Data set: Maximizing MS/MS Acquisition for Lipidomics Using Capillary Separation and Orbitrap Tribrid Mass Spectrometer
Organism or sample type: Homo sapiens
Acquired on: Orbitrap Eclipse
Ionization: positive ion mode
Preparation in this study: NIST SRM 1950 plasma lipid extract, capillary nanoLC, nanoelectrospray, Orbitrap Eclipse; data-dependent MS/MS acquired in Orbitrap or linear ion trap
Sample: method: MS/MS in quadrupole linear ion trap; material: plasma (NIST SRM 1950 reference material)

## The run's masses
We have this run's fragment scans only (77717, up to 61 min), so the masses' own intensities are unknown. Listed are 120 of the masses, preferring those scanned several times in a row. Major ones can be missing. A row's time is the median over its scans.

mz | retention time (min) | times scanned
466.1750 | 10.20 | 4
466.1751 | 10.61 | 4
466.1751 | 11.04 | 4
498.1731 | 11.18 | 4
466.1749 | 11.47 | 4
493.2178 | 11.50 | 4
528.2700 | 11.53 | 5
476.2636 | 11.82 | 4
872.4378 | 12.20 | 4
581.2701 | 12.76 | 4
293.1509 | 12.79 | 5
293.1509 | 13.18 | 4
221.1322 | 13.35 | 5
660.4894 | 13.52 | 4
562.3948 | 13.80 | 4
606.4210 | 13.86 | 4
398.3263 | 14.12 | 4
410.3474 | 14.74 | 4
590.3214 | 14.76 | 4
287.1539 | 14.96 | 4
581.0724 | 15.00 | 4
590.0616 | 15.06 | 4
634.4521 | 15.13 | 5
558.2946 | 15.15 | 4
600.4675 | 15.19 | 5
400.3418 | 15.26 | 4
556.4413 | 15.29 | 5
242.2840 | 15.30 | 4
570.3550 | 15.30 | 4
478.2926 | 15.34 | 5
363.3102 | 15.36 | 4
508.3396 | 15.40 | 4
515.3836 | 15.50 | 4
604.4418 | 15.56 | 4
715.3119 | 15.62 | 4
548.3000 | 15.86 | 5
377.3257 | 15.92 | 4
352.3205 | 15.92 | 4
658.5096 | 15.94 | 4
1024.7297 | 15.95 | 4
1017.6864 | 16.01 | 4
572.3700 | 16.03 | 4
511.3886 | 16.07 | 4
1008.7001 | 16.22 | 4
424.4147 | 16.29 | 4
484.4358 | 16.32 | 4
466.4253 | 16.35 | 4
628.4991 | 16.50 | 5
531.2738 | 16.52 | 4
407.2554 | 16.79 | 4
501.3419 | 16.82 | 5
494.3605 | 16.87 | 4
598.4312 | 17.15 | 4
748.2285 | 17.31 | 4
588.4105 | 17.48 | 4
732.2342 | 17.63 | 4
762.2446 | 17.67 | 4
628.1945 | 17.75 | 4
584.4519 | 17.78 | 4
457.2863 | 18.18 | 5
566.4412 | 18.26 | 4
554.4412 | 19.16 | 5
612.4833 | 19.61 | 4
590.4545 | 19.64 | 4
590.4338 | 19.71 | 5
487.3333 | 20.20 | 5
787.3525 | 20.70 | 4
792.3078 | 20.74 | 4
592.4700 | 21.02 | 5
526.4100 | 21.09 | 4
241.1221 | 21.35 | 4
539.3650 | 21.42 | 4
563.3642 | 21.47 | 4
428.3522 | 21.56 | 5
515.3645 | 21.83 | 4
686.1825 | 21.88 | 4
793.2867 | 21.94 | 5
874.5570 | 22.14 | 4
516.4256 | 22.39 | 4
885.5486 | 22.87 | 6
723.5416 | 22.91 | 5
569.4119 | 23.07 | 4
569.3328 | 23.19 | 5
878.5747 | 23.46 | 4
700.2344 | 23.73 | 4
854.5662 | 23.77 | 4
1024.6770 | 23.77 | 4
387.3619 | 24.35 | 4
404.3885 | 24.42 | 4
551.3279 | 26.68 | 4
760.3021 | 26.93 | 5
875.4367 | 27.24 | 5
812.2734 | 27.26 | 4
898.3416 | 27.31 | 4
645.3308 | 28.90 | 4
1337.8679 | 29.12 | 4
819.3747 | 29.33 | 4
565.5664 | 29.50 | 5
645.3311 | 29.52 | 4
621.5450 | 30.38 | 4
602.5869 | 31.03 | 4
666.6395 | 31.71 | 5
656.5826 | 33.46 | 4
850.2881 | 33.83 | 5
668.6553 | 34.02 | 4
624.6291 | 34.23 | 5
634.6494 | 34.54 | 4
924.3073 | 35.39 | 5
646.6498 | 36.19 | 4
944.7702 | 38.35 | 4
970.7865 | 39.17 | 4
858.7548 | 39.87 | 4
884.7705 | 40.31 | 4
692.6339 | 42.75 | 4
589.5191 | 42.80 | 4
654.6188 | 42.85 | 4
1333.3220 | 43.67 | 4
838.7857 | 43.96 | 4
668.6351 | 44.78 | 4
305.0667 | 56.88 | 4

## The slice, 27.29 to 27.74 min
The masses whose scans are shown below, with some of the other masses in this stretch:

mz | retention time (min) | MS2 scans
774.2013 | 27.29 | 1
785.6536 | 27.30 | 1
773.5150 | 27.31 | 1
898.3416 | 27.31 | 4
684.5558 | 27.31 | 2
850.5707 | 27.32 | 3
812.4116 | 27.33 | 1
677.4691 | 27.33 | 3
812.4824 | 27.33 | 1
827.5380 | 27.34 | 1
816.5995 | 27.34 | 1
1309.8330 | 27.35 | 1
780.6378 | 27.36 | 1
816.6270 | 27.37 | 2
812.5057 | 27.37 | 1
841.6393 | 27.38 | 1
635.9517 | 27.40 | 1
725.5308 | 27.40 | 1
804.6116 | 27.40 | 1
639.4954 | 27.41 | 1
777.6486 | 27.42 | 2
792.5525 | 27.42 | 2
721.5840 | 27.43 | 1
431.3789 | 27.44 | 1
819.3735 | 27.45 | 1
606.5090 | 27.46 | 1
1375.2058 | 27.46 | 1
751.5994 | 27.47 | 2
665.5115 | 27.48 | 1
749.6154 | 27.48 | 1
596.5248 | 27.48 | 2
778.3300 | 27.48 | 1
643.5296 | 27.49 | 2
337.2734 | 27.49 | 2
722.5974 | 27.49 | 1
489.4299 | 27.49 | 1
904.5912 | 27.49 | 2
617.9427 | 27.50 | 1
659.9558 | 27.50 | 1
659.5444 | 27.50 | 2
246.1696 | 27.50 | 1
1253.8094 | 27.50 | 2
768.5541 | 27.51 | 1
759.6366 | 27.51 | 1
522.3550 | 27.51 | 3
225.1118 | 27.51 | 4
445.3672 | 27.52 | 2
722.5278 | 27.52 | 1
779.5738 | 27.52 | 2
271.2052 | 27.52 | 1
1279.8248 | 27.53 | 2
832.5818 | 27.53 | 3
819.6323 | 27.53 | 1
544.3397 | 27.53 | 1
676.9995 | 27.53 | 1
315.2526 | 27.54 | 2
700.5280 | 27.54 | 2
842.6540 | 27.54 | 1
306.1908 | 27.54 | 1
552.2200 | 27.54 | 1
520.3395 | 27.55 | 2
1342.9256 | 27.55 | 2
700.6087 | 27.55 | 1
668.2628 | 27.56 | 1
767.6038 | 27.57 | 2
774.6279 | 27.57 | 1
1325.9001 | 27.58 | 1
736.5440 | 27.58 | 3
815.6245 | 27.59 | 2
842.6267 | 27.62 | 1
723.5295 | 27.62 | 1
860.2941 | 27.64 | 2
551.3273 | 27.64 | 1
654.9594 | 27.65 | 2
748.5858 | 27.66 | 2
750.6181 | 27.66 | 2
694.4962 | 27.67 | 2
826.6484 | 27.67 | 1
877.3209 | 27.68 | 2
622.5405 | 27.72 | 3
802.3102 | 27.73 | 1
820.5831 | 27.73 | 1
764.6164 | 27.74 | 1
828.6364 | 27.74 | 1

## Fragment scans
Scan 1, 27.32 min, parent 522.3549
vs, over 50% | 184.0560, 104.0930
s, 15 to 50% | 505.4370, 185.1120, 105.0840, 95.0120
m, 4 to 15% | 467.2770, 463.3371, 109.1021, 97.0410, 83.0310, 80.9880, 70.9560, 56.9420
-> Tentative composition C26H53NO7P+. A better scan would help confirm this.

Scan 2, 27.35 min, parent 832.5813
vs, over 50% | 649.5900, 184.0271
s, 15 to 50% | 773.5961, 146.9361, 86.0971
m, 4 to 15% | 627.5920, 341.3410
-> Likely formula C48H82NO8P ([M+H]+, ion C48H83NO8P+). Confidence 0.87. Class: Glycerophospholipids. A better scan would help confirm this.
Peak formulas, by exact mass:
- 649.5900 = C45H77O2+
- 341.3410 = C22H45O2+
- 184.0271 = C8H9O3P+•
- 86.0971 = C5H12N+

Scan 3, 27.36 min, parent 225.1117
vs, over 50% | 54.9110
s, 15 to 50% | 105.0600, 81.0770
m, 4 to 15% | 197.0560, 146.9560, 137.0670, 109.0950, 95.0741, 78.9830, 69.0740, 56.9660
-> Tentative composition C12H17O4+. A better scan would help confirm this. Much of the strong signal is not assigned to this ion.

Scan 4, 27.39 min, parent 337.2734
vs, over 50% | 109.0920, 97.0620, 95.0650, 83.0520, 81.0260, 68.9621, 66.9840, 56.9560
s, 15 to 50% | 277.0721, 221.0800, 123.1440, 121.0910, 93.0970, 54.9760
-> Not annotated.

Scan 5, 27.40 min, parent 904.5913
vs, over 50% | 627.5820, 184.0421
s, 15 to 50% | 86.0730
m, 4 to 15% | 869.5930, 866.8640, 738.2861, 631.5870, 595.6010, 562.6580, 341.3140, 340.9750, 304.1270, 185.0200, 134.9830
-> Tentatively the lipid PI 38:4 (C47H83O13P, [M+NH4]+). Confidence 0.57.
Peak formulas, by exact mass:
- 631.5870 = C38H79O6+
- 627.5820 = C39H80O3P+
- 595.6010 = C39H79O3+
- 185.0200 = C4H10O6P+
- 134.9830 = C3H4O4P+

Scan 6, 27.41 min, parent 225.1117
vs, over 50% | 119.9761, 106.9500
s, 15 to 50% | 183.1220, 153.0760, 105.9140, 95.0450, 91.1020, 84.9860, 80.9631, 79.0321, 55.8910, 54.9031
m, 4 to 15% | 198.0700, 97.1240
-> Tentative composition C12H17O4+. A better scan would help confirm this. Much of the strong signal is not assigned to this ion.

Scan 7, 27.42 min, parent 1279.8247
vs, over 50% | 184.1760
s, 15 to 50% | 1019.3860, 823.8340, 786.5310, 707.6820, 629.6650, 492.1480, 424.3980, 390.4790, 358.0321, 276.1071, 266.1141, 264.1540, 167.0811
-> Tentative composition C66H115N6O18+. Much of the strong signal is not assigned to this ion.

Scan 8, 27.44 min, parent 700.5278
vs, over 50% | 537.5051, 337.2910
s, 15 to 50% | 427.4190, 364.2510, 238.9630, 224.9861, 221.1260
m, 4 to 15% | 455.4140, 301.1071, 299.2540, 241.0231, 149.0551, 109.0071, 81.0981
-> Tentative composition C39H75NO7P+. A better scan would help confirm this.

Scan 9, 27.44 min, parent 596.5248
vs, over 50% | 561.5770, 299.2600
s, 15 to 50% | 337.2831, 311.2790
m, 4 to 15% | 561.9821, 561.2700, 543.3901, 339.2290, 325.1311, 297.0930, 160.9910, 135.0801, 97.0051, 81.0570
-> Tentative composition C36H70NO5+.

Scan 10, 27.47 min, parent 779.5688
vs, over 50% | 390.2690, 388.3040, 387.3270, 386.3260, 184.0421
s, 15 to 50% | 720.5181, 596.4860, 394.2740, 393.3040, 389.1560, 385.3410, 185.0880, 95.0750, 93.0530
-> Tentative composition C44H80N2O7P+. A better scan would help confirm this.

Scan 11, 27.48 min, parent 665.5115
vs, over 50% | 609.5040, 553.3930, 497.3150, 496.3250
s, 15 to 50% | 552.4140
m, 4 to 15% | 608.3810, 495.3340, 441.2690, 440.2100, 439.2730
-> Composition C41H70NaO5+; not identified further. This ion alone may not settle the call. Much of the strong signal is not assigned to this ion.

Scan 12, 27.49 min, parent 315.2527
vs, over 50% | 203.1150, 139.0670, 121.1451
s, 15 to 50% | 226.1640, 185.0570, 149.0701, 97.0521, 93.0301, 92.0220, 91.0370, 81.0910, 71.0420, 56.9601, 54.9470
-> Tentative composition C18H35O4+. A better scan would help confirm this. Much of the strong signal is not assigned to this ion.

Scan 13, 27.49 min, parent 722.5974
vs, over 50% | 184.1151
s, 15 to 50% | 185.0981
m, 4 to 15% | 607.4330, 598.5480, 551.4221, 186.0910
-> Tentative composition C40H83NO7P+. What was isolated is the M+2 isotope of that ion.

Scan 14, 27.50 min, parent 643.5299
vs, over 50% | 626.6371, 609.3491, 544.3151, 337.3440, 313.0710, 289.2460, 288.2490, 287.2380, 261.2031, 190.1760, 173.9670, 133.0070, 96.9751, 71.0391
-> Tentative composition C41H71O5+. Much of the strong signal is not assigned to this ion.

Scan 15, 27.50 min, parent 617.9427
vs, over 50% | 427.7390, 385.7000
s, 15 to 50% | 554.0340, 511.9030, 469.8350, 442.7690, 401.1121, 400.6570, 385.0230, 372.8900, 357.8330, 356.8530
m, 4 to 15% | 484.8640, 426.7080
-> Reads as inorganic or metal-containing ion. Confidence 0.65.

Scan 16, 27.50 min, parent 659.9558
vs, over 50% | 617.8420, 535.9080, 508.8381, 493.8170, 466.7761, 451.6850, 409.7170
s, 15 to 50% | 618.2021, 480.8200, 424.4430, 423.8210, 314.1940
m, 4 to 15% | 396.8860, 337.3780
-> Reads as inorganic or metal-containing ion. Confidence 0.65.

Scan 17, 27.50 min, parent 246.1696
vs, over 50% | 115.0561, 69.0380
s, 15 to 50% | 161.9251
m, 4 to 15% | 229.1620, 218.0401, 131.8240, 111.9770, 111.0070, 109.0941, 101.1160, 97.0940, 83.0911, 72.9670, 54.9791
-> Tentative composition C12H24NO4+. A better scan would help confirm this. Much of the strong signal is not assigned to this ion.

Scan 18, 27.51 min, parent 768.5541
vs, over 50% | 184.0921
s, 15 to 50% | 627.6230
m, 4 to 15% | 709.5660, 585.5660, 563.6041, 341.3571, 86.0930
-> Tentative composition C43H79NO8P+. A better scan would help confirm this. Much of the strong signal is not assigned to this ion.

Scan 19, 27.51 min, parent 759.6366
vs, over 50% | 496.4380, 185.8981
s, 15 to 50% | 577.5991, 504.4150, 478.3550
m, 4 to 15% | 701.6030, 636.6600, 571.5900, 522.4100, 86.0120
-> Tentative composition C43H88N2O6P+.

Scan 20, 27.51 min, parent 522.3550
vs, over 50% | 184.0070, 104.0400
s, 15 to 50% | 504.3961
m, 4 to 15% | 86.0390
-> Tentative composition C26H53NO7P+. A better scan would help confirm this.

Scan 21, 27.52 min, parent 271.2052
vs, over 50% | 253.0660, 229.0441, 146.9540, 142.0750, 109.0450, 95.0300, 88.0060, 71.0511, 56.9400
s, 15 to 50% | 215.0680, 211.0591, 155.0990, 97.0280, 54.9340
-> Not annotated.

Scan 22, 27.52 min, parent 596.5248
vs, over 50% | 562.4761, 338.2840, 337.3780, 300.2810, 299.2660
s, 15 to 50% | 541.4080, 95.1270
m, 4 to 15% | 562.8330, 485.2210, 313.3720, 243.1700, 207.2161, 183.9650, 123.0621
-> Tentative composition C36H70NO5+. A better scan would help confirm this.

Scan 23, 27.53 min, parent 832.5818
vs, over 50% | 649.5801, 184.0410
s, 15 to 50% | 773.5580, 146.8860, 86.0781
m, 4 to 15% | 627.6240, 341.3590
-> Likely formula C46H84NO8P ([M+Na]+, ion C46H84NNaO8P+). Confidence 0.90. Class: Glycerophospholipids. A better scan would help confirm this.

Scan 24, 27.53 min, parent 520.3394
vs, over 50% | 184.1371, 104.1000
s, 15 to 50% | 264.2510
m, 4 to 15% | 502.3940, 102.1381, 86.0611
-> Tentative composition C26H51NO7P+. A better scan would help confirm this. Confidence 0.72.

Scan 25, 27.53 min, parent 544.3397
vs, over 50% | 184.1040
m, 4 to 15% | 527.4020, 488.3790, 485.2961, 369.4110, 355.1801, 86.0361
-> Tentative composition C26H52NNaO7P+. This ion alone may not settle the call. Much of the strong signal is not assigned to this ion.

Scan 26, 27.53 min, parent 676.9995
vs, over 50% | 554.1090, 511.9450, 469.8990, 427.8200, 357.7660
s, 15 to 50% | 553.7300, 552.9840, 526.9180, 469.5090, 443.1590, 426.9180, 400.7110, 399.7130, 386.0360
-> Reads as inorganic or metal-containing ion. Confidence 0.65.

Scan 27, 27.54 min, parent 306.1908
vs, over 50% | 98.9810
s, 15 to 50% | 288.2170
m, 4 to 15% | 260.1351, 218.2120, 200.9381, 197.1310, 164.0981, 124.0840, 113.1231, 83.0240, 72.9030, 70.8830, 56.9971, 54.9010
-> No confident match or formula.

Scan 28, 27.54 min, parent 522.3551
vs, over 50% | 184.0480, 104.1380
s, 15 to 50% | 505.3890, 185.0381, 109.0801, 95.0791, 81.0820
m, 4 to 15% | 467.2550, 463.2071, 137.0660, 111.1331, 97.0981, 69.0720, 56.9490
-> Tentative composition C26H53NO7P+. Much of the strong signal is not assigned to this ion.

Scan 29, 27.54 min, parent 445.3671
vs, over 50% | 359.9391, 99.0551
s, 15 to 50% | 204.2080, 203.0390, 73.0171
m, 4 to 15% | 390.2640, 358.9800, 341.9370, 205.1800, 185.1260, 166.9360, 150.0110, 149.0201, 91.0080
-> Unknown.

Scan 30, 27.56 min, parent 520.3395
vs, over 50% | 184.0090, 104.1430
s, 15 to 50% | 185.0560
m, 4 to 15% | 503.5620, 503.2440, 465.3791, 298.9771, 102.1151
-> Tentative composition C26H51NO7P+. A better scan would help confirm this.

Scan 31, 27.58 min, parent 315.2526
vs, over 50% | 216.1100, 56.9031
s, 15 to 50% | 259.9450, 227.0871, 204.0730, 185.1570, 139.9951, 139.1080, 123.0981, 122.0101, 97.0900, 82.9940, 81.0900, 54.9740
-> Tentative composition C18H35O4+. A better scan would help confirm this. Much of the strong signal is not assigned to this ion.

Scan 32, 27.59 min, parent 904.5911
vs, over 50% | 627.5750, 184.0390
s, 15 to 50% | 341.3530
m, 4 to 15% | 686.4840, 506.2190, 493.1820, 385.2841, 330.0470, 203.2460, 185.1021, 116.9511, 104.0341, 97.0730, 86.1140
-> Tentative composition C47H87NO13P+. A better scan would help confirm this.

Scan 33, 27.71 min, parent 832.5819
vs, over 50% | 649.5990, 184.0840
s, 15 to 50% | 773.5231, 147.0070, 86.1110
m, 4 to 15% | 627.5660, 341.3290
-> Tentative composition C46H84NNaO8P+. A better scan would help confirm this.

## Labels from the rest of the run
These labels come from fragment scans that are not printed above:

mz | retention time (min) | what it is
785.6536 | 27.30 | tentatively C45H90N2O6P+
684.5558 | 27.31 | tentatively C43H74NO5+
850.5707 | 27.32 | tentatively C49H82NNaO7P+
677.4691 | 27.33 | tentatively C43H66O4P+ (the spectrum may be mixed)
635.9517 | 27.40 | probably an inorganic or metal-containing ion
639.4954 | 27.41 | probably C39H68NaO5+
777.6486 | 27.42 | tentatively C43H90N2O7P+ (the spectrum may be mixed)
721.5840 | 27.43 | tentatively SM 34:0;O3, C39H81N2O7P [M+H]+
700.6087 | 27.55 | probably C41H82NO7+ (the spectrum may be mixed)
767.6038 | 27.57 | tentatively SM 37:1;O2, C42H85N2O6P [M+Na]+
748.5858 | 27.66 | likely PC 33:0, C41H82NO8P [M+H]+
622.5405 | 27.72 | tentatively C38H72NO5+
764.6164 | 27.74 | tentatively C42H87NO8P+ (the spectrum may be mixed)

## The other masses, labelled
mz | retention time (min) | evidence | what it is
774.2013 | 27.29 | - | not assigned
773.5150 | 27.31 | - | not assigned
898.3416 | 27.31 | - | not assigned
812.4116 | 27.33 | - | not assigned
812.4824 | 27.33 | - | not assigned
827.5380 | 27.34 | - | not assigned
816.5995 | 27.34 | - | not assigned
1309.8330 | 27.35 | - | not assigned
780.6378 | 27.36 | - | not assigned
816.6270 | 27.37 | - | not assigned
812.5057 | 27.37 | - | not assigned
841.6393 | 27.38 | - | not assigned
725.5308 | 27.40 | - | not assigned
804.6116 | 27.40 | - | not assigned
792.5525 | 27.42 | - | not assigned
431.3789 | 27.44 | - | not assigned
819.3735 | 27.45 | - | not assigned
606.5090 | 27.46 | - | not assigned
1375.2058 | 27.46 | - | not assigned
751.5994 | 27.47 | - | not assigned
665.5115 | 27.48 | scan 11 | probably C41H70NaO5+ (the spectrum may be mixed)
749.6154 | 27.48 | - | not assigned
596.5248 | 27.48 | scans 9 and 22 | tentatively C36H70NO5+
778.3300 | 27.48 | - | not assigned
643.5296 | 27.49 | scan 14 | tentatively C41H71O5+ (the spectrum may be mixed)
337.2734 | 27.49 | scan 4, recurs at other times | not assigned (perhaps background, or a peak's tail)
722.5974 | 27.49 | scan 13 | perhaps an isotope peak of C40H83NO7P+
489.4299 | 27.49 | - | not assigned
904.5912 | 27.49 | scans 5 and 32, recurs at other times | tentatively PI 38:4, C47H83O13P [M+NH4]+ (perhaps background, or a peak's tail)
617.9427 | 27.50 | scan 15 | probably an inorganic or metal-containing ion
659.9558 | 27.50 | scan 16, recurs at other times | probably an inorganic or metal-containing ion (perhaps background, or a peak's tail)
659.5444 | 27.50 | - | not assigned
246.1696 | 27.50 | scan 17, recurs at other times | tentatively C12H24NO4+ (the spectrum may be mixed) (perhaps background, or a peak's tail)
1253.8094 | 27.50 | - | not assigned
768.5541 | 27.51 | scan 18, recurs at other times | tentatively C43H79NO8P+ (the spectrum may be mixed) (perhaps background, or a peak's tail)
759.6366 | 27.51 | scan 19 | tentatively C43H88N2O6P+
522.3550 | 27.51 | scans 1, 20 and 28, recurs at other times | tentatively C26H53NO7P+ (perhaps background, or a peak's tail)
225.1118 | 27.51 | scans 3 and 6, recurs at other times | tentatively C12H17O4+ (the spectrum may be mixed) (perhaps background, or a peak's tail)
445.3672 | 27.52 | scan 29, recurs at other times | not assigned (perhaps background, or a peak's tail)
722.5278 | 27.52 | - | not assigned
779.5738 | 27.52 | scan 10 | tentatively C44H80N2O7P+
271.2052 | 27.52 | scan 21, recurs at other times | not assigned (perhaps background, or a peak's tail)
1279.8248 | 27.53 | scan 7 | tentatively C66H115N6O18+ (the spectrum may be mixed)
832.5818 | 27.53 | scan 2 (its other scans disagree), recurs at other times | probably C48H82NO8P [M+H]+ (perhaps background, or a peak's tail)
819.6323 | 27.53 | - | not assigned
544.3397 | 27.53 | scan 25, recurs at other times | tentatively C26H52NNaO7P+ (the spectrum may be mixed) (perhaps background, or a peak's tail)
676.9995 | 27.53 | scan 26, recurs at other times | probably an inorganic or metal-containing ion (perhaps background, or a peak's tail)
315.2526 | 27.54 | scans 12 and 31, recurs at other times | tentatively C18H35O4+ (the spectrum may be mixed) (perhaps background, or a peak's tail)
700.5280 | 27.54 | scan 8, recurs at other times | tentatively C39H75NO7P+ (perhaps background, or a peak's tail)
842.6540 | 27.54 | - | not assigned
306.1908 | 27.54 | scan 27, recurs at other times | not assigned (perhaps background, or a peak's tail)
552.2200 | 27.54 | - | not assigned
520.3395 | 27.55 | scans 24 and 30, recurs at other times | tentatively C26H51NO7P+ (perhaps background, or a peak's tail)
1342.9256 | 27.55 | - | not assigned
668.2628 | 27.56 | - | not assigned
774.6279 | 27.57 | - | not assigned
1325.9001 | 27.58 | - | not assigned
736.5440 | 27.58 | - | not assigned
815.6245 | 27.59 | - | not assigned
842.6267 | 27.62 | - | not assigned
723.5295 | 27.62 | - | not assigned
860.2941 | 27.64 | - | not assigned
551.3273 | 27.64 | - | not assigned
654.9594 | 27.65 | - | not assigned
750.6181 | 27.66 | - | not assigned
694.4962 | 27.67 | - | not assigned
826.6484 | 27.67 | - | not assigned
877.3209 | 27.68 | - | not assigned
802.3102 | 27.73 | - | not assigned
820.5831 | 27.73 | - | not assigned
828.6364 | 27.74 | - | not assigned